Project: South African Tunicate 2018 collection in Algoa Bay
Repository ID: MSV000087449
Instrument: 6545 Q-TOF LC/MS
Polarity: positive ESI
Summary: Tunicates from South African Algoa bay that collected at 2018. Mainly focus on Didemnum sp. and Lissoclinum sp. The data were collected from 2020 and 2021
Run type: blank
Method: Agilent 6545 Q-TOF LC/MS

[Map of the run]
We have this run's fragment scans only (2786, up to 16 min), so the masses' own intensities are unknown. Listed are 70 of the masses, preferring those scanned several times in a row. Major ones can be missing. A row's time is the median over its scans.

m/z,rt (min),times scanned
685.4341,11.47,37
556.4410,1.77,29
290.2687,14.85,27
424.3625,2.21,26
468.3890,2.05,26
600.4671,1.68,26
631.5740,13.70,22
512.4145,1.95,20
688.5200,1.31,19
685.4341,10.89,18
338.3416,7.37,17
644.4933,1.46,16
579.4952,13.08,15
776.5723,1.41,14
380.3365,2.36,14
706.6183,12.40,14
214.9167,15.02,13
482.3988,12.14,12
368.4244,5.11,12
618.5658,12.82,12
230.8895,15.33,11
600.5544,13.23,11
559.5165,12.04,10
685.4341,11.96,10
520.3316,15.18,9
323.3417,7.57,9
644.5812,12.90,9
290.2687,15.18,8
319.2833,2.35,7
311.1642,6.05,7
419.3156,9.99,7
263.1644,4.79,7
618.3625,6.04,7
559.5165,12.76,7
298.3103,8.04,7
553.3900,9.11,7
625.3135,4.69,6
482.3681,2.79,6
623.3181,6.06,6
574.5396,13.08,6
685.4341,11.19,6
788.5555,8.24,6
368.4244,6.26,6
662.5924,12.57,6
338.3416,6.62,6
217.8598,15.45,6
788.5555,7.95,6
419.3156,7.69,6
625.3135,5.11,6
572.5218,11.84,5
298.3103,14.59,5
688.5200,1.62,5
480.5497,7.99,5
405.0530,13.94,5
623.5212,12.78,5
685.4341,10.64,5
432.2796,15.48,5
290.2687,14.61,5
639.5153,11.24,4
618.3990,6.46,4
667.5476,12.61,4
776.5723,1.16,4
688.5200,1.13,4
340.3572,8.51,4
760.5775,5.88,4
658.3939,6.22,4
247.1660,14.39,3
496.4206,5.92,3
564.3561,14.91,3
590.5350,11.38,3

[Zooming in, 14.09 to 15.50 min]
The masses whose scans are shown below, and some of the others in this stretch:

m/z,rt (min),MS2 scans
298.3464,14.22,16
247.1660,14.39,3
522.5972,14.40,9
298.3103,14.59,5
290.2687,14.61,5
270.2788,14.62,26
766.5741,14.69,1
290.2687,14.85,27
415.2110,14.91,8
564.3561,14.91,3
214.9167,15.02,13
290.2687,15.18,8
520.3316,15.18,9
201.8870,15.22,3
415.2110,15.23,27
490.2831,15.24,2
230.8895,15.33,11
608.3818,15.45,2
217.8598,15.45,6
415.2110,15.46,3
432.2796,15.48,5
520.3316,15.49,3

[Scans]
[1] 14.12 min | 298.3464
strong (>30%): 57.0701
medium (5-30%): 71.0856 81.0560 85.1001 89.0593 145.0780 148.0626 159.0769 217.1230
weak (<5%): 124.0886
The ion is C20H44N+. (p = 0.97).
Annotated peaks:
  m/z 85.1001 C6H13+
  m/z 71.0856 C5H11+
  m/z 57.0701 C4H9+

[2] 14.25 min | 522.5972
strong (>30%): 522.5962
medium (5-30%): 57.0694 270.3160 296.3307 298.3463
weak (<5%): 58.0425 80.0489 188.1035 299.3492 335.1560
The ion is C36H76N+. (p = 0.97). Likely class: Organonitrogen compounds.
Annotated peaks:
  m/z 522.5962 C36H76N+ precursor
  m/z 298.3463 C20H44N+
  m/z 296.3307 C20H42N+
  m/z 270.3160 C18H40N+
  m/z 57.0694 C4H9+

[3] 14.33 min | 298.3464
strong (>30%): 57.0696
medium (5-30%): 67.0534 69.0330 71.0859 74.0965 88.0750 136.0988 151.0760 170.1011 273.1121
The ion is C20H44N+. (p = 0.97).
Annotated peaks:
  m/z 74.0965 C4H12N+
  m/z 71.0859 C5H11+
  m/z 57.0696 C4H9+

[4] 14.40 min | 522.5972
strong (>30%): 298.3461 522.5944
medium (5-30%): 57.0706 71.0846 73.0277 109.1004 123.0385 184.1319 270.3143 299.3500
The ion is C36H76N+. (p = 0.99). Likely class: Organonitrogen compounds.
Annotated peaks:
  m/z 522.5944 C36H76N+ precursor
  m/z 298.3461 C20H44N+
  m/z 270.3143 C18H40N+
  m/z 71.0846 C5H11+
  m/z 57.0706 C4H9+

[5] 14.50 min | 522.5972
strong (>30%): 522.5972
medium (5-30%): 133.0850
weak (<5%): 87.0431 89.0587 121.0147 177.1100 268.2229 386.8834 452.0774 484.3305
Ion formula probably C36H76N+.

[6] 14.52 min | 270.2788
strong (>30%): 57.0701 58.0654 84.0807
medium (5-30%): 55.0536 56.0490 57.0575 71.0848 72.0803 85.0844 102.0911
The ion is C17H36NO+. (p = 1.00).
Annotated peaks:
  m/z 102.0911 C5H12NO+
  m/z 84.0807 C5H10N+
  m/z 72.0803 C4H10N+
  m/z 71.0848 C5H11+
  m/z 58.0654 C3H8N+
  m/z 57.0701 C4H9+
  m/z 56.0490 C3H6N+
  m/z 55.0536 C4H7+

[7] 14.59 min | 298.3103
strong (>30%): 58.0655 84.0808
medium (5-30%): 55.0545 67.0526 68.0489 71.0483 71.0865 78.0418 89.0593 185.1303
The ion is C19H40NO+. (p = 0.99).
Annotated peaks:
  m/z 84.0808 C5H10N+
  m/z 71.0483 C4H7O+
  m/z 68.0489 C4H6N+
  m/z 58.0655 C3H8N+
  m/z 55.0545 C4H7+

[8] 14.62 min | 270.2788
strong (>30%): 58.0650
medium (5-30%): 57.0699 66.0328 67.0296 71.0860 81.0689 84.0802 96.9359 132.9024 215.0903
The ion is C17H36NO+. (p = 0.93).
Annotated peaks:
  m/z 84.0802 C5H10N+
  m/z 81.0689 C6H9+
  m/z 71.0860 C5H11+
  m/z 58.0650 C3H8N+
  m/z 57.0699 C4H9+

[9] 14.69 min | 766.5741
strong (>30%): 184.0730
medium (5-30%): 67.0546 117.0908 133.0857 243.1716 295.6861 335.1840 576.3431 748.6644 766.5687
Lipid: PC O-36:5 (C44H80NO7P, [M+H]+).
Annotated peaks:
  m/z 766.5687 C44H81NO7P+ precursor
  m/z 184.0730 C5H15NO4P+
  m/z 117.0908 C6H13O2+
  m/z 67.0546 C5H7+

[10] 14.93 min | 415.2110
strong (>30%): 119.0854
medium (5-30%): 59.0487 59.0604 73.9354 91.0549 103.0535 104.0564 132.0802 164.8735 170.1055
The ion is C24H31O6+. (p = 0.91).
Annotated peaks:
  m/z 119.0854 C9H11+
  m/z 103.0535 C8H7+
  m/z 91.0549 C7H7+
  m/z 59.0487 C3H7O+

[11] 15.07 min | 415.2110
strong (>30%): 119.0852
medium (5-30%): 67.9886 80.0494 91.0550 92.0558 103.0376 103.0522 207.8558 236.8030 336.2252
The ion is C24H31O6+. (p = 0.98).
Candidates, with the chance of each:
  Schizandrin, COc1cc2c(c(OC)c1OC)-c1c(cc(OC)c(OC)c1OC)CC(C)(O)C(C)C2 as [M+H-H2O]+, p=0.09
  Dimethyldibenzylidene sorbitol, Cc1ccc(C2OC3COC(c4ccc(C)c(C)c4)OC3C(C(O)CO)O2)cc1C as [M+H]+, p=0.07
  CCc1ccc(C2OC3COC(c4ccc(CC)cc4)OC3C(C(O)CO)O2)cc1 as [M+H]+, p=0.06
  other, p=0.78
Annotated peaks:
  m/z 119.0852 C9H11+
  m/z 91.0550 C7H7+
  m/z 67.9886 C3O2+•

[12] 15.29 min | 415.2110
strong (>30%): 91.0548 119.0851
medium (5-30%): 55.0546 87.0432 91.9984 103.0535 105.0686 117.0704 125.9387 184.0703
The ion is C24H31O6+. (p = 0.97).
Candidates, with the chance of each:
  Schizandrin, COc1cc2c(c(OC)c1OC)-c1c(cc(OC)c(OC)c1OC)CC(C)(O)C(C)C2 as [M+H-H2O]+, p=0.09
  CCc1ccc(C2OC3COC(c4ccc(CC)cc4)OC3C(C(O)CO)O2)cc1 as [M+H]+, p=0.04
  other, p=0.87
Annotated peaks:
  m/z 119.0851 C9H11+
  m/z 117.0704 C9H9+
  m/z 103.0535 C8H7+
  m/z 91.0548 C7H7+
  m/z 87.0432 C4H7O2+
  m/z 55.0546 C4H7+

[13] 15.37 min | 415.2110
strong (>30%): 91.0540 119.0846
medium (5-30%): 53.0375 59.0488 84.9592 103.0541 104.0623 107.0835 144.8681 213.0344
The ion is C24H31O6+. (p = 0.91).
Candidates, with the chance of each:
  Schizandrin, COc1cc2c(c(OC)c1OC)-c1c(cc(OC)c(OC)c1OC)CC(C)(O)C(C)C2 as [M+H-H2O]+, p=0.17
  Dimethyldibenzylidene sorbitol, Cc1ccc(C2OC3COC(c4ccc(C)c(C)c4)OC3C(C(O)CO)O2)cc1C as [M+H]+, p=0.10
  CCc1ccc(C2OC3COC(c4ccc(CC)cc4)OC3C(C(O)CO)O2)cc1 as [M+H]+, p=0.03
  other, p=0.70
Annotated peaks:
  m/z 119.0846 C9H11+
  m/z 104.0623 C8H8+•
  m/z 103.0541 C8H7+
  m/z 91.0540 C7H7+
  m/z 59.0488 C3H7O+

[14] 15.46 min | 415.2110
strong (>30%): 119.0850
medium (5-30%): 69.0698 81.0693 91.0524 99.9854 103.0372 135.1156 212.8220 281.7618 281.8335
The ion is C24H31O6+. (p = 0.91).
Annotated peaks:
  m/z 119.0850 C9H11+
  m/z 81.0693 C6H9+
  m/z 69.0698 C5H9+

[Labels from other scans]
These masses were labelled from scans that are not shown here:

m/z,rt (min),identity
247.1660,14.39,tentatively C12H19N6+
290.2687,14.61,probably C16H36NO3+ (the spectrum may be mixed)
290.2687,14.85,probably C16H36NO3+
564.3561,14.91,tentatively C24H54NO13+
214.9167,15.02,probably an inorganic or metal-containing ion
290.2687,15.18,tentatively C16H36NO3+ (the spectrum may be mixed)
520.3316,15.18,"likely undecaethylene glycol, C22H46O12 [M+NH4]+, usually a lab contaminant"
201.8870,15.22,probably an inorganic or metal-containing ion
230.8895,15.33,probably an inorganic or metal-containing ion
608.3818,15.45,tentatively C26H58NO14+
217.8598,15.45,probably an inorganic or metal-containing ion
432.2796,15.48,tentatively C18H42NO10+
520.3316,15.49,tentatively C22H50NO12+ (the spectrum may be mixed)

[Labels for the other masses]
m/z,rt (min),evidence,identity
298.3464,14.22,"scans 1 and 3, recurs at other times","C20H44N+ (perhaps background, or a peak's tail)"
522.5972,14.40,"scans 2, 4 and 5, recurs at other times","C36H76N+ (perhaps background, or a peak's tail)"
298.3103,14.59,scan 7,C19H40NO+
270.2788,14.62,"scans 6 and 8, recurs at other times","C17H36NO+ (perhaps background, or a peak's tail)"
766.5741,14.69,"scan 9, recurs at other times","PC O-36:5, C44H80NO7P [M+H]+ (perhaps background, or a peak's tail)"
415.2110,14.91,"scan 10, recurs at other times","C24H31O6+ (perhaps background, or a peak's tail)"
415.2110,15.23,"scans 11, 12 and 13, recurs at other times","C24H31O6+ (perhaps background, or a peak's tail)"
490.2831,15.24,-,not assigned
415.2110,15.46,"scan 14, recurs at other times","C24H31O6+ (perhaps background, or a peak's tail)"